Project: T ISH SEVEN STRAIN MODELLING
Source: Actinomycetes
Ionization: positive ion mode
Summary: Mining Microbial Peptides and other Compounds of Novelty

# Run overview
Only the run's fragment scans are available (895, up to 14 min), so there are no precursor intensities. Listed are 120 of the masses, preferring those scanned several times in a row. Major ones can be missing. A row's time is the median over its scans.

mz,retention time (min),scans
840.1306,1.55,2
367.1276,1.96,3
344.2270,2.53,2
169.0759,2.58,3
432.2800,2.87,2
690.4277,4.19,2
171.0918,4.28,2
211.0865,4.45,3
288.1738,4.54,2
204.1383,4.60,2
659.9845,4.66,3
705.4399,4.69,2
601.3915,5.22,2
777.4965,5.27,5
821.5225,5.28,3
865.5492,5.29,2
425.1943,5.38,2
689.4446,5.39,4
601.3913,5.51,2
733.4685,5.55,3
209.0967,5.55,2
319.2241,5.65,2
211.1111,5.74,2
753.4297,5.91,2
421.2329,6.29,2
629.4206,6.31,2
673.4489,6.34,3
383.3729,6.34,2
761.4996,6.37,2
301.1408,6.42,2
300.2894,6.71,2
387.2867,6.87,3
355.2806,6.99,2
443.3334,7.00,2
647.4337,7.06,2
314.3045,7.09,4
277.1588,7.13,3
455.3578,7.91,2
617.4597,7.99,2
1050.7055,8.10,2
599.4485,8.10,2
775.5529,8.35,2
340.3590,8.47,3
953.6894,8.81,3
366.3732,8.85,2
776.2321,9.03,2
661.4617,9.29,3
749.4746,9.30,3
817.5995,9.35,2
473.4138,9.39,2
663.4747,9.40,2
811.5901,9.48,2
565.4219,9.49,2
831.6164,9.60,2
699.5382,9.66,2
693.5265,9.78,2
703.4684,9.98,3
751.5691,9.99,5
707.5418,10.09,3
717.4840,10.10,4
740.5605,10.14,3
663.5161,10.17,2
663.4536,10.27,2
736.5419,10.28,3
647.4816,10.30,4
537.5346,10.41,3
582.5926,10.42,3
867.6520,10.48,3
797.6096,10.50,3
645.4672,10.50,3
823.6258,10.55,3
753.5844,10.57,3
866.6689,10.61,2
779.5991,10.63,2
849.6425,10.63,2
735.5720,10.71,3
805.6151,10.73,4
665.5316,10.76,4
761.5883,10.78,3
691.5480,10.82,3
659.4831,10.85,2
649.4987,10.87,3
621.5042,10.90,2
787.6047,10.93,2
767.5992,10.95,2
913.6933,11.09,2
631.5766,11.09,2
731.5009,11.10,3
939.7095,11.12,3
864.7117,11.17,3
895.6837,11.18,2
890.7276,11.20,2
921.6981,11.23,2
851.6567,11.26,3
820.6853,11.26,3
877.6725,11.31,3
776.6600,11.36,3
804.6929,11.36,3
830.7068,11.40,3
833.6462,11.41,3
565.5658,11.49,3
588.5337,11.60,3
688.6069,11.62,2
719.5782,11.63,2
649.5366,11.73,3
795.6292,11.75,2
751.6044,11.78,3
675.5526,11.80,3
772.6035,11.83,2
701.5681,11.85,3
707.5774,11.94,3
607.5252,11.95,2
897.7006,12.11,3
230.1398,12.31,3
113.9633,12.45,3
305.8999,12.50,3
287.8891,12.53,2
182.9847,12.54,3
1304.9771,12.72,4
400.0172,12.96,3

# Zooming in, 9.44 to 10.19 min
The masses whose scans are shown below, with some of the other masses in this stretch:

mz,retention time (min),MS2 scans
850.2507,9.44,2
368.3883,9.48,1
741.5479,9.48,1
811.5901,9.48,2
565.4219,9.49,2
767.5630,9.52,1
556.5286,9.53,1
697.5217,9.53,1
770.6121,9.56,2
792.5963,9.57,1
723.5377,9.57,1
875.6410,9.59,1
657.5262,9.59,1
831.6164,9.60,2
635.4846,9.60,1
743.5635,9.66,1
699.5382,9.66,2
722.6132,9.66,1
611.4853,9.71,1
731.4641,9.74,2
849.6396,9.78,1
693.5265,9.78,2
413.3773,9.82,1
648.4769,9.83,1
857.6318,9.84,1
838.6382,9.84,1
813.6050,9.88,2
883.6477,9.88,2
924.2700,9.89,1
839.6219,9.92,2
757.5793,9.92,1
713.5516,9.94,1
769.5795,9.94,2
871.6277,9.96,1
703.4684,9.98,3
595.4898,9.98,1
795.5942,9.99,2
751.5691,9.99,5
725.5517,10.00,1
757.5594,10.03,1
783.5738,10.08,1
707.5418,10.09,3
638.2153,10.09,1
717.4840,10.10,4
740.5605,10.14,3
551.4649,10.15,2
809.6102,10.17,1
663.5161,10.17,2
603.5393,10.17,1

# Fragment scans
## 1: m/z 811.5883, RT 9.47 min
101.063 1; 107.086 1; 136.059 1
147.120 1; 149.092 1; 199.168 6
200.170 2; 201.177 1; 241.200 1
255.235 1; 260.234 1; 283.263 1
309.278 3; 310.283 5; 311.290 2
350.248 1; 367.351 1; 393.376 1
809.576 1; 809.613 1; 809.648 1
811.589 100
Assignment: Low-mass fragments fit 107.086 C8H11+. No formula scored well. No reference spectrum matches.

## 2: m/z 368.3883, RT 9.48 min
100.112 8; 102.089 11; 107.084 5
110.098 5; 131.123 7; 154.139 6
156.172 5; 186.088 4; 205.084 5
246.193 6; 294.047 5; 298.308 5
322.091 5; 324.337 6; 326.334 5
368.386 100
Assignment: Best ion formula, uncertain: C24H50NO+.

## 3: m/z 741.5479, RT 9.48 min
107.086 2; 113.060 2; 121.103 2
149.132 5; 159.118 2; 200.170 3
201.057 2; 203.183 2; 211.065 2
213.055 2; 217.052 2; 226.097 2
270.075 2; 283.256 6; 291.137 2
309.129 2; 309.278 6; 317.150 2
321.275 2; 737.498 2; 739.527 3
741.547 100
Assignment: Low-mass fragments fit 149.132 C11H17+, 113.060 C6H9O2+, 107.086 C8H11+. No formula scored well. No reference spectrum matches.

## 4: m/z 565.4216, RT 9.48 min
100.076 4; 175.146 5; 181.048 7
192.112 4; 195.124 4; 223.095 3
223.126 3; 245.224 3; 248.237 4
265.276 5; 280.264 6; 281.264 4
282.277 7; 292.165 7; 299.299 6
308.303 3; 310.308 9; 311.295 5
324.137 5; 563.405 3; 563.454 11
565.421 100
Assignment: No formula scored well. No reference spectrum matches.

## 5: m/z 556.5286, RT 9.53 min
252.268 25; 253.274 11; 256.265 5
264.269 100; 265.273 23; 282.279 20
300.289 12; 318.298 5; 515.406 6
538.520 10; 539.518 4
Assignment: Composition C34H70NO4+; not identified further. Estimated probability 1.00.
Peak formulas, by exact mass:
252.268 C17H34N+
256.265 C16H34NO+
264.269 C18H34N+
282.279 C18H36NO+
300.289 C18H38NO2+
318.298 C18H40NO3+
538.520 C34H68NO3+ loss of H2O

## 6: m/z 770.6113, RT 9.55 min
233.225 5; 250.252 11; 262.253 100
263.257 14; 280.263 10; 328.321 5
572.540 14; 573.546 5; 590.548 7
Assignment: Lipid HexCer 38:2;O3 (C44H83NO9, [M+H]+); chains and positions are not fixed. Estimated probability 0.99.
Peak formulas, by exact mass:
233.225 C17H29+
250.252 C17H32N+
262.253 C18H32N+
280.263 C18H34NO+
328.321 C20H42NO2+
572.540 C38H70NO2+
590.548 C38H72NO3+

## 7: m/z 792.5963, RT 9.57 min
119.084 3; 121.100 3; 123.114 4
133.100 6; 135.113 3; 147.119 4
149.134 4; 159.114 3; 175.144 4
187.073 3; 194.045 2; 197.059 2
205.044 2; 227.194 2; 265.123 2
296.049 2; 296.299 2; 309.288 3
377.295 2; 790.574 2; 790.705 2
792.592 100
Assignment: Appears at about the same time as scan 6, and the two masses fit one molecule, C44H83NO9, as [M+H]+ there and [M+Na]+ here. Lipid HexCer 38:2;O3 (C44H83NO9, [M+Na]+); chains and positions are not fixed. This ion alone may not settle the call. Estimated probability 0.93.
Peak formulas, by exact mass:
119.084 C9H11+
121.100 C9H13+
133.100 C10H13+
187.073 C10H12NaO2+
194.045 C9H8NO4+
197.059 C13H9O2+
265.123 C18H17O2+
792.592 precursor

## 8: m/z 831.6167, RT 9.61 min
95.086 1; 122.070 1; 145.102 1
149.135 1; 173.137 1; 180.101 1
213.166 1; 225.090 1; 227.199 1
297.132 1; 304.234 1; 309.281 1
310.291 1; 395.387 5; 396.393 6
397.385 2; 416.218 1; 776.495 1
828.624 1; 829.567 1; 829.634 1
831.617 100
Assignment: Low-mass fragments fit 145.102 C11H13+, 95.086 C7H11+. No formula scored well. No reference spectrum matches.

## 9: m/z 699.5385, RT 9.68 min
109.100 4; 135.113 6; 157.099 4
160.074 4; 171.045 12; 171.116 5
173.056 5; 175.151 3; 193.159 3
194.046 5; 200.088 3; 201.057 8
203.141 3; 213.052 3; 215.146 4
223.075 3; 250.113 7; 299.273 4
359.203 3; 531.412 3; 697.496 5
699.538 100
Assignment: No formula scored well. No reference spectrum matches.

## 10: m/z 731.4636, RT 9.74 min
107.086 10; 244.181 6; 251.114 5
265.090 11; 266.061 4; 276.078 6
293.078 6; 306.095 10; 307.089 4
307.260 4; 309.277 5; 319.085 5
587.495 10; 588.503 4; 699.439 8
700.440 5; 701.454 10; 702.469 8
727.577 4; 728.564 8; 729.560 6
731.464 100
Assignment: Losses from the precursor: CH2O to 701.454, CH4O to 699.439. Low-mass fragments fit 107.086 C8H11+. No formula scored well. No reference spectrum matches.

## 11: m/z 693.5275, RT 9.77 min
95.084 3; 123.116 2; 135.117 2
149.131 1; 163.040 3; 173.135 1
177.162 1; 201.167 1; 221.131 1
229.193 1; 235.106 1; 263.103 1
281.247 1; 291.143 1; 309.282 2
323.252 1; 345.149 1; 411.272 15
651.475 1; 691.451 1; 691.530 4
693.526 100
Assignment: Best ion formula, uncertain: C41H73O8+. Estimated probability 0.58.
Peak formulas, by exact mass:
123.116 C9H15+
135.117 C10H15+
221.131 C17H17+
229.193 C17H25+
281.247 C18H33O2+
291.143 C13H23O7+
411.272 C23H39O6+
693.526 precursor

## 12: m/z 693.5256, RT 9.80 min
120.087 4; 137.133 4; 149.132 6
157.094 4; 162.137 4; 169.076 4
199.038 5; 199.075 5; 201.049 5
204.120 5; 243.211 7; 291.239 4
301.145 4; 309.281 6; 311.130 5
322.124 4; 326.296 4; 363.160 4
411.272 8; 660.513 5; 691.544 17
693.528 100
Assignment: Low-mass fragments fit 149.132 C11H17+, 137.133 C10H17+. No formula scored well. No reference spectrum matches.

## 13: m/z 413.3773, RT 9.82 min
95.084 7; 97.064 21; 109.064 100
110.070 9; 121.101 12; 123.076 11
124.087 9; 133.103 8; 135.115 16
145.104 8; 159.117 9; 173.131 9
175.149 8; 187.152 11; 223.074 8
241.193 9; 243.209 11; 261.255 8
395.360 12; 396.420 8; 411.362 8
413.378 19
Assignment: Composition C29H49O+; not identified further. Estimated probability 0.97. Class: Steroids and steroid derivatives.
Ranked candidates for C29H48O [M+H]+:
CCC1CC2=CC(=O)CCC2(C)C2CCC3(C)C(C(C)CCCC(C)C)CCC3C12 (14%)
CC(C)CCCC(C)C1CCC2C3C(CCC12C)C1(C)CCC(=O)C=C1CC3(C)C (9%)
CC(C)C(C)CCC(C)C1CCC2C3C(C)CC4=CC(=O)CCC4(C)C3CCC12C (5%)
none of these (72%)
Peak formulas, by exact mass:
97.064 C6H9O+
109.064 C7H9O+
121.101 C9H13+
159.117 C12H15+
173.131 C13H17+
175.149 C13H19+
241.193 C18H25+
243.209 C18H27+
413.378 precursor

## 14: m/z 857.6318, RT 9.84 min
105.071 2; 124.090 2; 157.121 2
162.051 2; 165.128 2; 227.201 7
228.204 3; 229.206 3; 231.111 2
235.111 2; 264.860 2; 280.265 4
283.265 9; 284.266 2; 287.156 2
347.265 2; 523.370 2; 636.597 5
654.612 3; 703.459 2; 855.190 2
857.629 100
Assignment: Low-mass fragments fit 165.128 C11H17O+, 105.071 C8H9+. No formula scored well. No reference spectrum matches.

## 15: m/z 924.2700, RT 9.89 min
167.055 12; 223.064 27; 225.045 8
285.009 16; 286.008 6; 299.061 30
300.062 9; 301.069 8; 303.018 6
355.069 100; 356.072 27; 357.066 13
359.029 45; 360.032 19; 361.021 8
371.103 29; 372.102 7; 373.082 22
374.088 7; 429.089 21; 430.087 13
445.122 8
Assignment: Reads as siloxane background ion. Estimated probability 0.95.

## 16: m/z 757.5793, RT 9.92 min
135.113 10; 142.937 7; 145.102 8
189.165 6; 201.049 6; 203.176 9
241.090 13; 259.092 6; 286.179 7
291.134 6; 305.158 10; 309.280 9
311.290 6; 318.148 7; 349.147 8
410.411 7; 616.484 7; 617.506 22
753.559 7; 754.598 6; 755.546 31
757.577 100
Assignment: Low-mass fragments fit 145.102 C11H13+. No formula scored well. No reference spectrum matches.

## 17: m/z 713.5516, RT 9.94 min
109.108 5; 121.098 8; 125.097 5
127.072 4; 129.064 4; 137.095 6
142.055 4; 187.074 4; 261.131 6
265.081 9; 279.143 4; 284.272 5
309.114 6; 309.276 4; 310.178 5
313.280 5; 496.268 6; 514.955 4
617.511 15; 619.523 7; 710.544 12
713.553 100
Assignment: No formula scored well. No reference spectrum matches.

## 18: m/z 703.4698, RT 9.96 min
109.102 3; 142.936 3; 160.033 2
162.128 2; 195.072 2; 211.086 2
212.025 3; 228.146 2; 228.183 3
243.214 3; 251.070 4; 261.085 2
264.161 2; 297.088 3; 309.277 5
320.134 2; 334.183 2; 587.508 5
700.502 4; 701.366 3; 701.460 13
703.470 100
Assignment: Low-mass fragments fit 162.128 C11H16N+, 109.102 C8H13+. No formula scored well. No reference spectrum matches.

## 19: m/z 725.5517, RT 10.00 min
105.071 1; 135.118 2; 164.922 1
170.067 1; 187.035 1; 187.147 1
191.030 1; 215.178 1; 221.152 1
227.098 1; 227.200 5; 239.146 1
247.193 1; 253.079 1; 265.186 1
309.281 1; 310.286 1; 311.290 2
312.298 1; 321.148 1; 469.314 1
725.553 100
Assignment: Low-mass fragments fit 135.118 C10H15+, 105.071 C8H9+. No formula scored well. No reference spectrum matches.

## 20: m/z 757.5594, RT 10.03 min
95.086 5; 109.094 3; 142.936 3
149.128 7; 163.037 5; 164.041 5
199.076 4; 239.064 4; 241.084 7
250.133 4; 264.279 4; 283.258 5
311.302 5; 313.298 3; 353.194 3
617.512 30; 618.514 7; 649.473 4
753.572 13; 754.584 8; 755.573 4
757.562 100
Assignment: Low-mass fragments fit 95.086 C7H11+. No formula scored well. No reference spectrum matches.

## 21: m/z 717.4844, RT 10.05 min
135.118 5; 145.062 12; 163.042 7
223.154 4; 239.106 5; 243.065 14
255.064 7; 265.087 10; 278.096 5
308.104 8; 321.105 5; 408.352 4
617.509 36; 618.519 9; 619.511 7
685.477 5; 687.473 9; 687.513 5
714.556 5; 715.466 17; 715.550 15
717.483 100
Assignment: Losses from the precursor: CH2O to 687.473. No formula scored well. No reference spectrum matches.

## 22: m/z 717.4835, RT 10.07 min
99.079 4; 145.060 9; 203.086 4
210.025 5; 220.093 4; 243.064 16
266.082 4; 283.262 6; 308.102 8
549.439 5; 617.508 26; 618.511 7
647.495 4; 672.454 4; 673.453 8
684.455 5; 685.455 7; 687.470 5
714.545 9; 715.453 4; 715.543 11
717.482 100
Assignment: Losses from the precursor: CH2O to 687.470, CH4O to 685.455. No formula scored well. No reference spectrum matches.

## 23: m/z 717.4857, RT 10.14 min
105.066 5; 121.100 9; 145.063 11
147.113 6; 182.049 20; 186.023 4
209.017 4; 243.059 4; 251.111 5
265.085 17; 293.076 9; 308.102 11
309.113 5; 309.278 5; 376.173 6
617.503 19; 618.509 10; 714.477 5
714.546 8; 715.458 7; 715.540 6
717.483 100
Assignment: No formula scored well. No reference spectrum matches.

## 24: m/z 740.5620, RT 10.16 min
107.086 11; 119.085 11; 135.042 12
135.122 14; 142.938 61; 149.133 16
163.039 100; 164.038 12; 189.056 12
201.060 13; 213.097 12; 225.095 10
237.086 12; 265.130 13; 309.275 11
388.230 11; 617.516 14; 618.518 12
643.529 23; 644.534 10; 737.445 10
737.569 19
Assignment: Low-mass fragments fit 149.133 C11H17+, 119.085 C9H11+, 107.086 C8H11+. No formula scored well. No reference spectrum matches.

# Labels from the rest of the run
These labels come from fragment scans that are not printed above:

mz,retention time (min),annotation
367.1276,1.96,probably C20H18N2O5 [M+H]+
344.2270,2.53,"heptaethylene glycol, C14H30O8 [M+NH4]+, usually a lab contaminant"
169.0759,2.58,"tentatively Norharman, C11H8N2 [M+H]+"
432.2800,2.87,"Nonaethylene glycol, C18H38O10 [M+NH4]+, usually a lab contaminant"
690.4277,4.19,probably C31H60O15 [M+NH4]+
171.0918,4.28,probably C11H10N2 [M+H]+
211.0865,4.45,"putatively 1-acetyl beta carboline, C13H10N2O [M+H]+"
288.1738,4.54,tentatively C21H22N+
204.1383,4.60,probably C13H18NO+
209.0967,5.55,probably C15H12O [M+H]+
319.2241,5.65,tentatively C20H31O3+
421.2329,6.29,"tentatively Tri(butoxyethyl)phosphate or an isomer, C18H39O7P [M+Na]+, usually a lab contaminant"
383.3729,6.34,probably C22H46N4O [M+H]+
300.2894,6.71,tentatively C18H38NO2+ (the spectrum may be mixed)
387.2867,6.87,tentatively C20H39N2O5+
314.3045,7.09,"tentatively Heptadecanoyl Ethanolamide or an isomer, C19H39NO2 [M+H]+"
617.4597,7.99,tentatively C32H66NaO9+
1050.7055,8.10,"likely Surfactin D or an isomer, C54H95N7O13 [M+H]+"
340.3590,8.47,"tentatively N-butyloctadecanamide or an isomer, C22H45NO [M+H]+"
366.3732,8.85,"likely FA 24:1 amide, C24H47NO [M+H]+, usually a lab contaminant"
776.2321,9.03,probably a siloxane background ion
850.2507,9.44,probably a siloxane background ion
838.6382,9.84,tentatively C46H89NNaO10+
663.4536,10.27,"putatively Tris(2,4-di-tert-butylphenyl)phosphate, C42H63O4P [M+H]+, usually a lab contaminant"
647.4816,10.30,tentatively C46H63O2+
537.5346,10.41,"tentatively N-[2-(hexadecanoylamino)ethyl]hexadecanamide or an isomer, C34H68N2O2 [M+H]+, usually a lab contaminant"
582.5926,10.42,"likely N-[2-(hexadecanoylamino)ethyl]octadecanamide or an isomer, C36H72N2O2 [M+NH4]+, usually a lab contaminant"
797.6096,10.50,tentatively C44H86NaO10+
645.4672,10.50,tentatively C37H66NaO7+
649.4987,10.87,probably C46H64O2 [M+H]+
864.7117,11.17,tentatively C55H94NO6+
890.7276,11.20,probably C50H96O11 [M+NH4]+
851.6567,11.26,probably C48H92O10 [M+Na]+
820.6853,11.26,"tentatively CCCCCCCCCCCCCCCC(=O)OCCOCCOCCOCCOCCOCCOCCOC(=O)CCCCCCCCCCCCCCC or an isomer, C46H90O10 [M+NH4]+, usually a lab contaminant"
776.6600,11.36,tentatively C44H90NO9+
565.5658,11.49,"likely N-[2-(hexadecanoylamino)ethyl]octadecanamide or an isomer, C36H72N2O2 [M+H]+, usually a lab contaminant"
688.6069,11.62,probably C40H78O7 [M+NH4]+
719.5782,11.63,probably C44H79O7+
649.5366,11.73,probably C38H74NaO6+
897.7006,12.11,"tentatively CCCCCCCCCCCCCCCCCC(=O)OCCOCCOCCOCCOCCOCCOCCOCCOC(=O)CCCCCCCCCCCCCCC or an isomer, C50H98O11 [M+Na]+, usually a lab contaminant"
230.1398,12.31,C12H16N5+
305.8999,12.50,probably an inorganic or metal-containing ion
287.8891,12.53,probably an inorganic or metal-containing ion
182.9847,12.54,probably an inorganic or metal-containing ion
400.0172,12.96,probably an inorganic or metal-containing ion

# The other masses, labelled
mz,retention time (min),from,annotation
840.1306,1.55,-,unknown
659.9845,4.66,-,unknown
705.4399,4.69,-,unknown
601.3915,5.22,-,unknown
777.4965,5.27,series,"likely an ethoxylated polymer, in a series 44.026 Da apart in neutral mass"
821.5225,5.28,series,"likely an ethoxylated polymer, in a series 44.026 Da apart in neutral mass"
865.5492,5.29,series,"likely an ethoxylated polymer, in a series 44.026 Da apart in neutral mass"
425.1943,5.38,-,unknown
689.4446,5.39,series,"likely an ethoxylated polymer, in a series 44.026 Da apart in neutral mass"
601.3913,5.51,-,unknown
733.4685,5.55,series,"likely an ethoxylated polymer, in a series 44.026 Da apart in neutral mass"
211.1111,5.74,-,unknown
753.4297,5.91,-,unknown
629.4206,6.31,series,"likely an ethoxylated polymer, in a series 44.026 Da apart in neutral mass"
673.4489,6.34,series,"likely an ethoxylated polymer, in a series 44.026 Da apart in neutral mass"
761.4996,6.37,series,"likely an ethoxylated polymer, in a series 44.026 Da apart in neutral mass"
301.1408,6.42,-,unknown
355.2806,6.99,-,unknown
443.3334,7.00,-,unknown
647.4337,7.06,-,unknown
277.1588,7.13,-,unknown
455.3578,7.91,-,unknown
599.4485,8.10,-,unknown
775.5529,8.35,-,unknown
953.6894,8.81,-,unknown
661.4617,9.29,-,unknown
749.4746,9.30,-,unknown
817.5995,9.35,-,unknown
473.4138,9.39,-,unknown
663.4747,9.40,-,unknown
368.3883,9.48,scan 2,tentatively C24H50NO+
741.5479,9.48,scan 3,unknown
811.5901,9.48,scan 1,unknown
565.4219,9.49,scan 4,unknown
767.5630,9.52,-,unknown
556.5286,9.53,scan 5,C34H70NO4+
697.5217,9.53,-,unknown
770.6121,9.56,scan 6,"HexCer 38:2;O3, C44H83NO9 [M+H]+"
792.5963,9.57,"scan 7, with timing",probably [M+Na]+ of the molecule that gives 770.6121 (HexCer 38:2;O3)
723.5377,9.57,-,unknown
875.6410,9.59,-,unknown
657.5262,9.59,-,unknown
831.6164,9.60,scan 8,unknown
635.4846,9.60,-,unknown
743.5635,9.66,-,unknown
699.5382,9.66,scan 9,unknown
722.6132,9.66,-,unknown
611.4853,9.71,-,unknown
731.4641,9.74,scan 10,unknown
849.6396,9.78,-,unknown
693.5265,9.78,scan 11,tentatively C41H73O8+
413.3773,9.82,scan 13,C29H49O+
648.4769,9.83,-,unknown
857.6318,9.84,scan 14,unknown
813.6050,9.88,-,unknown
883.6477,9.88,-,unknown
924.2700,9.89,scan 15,probably a siloxane background ion
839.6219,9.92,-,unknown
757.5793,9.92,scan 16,unknown
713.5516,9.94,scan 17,unknown
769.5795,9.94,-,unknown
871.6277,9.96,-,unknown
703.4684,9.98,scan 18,unknown
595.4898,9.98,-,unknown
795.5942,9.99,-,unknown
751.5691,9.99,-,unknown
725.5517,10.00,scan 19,unknown
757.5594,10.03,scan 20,unknown
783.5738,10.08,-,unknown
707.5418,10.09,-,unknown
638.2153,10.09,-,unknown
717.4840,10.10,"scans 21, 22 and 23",unknown
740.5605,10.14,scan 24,unknown
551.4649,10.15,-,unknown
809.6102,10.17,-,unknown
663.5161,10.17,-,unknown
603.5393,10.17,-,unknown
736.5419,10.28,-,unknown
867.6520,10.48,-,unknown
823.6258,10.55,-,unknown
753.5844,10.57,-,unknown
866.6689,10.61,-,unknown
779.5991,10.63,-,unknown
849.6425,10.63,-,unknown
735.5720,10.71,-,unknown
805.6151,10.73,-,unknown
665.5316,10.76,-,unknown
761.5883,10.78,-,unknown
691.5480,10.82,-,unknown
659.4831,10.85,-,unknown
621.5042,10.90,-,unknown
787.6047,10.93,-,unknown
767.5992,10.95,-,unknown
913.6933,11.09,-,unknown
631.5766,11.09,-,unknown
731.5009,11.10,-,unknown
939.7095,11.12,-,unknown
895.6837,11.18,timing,probably [M+Na]+ of the molecule that gives 890.7276 (C50H96O11)
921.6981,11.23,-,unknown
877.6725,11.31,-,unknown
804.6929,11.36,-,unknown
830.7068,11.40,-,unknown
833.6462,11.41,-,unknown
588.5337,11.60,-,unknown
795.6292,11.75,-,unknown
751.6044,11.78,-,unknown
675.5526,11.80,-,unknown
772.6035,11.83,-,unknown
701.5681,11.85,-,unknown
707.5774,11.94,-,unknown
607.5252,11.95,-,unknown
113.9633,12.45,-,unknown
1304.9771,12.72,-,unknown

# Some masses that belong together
- At 9.56 min, 2 masses probably come from one molecule, HexCer 38:2;O3 (C44H83NO9): 770.6121 [M+H]+ and 792.5963 [M+Na]+.
- At 11.20 min, 2 masses probably come from one molecule, C50H96O11: 890.7276 [M+NH4]+ and 895.6837 [M+Na]+.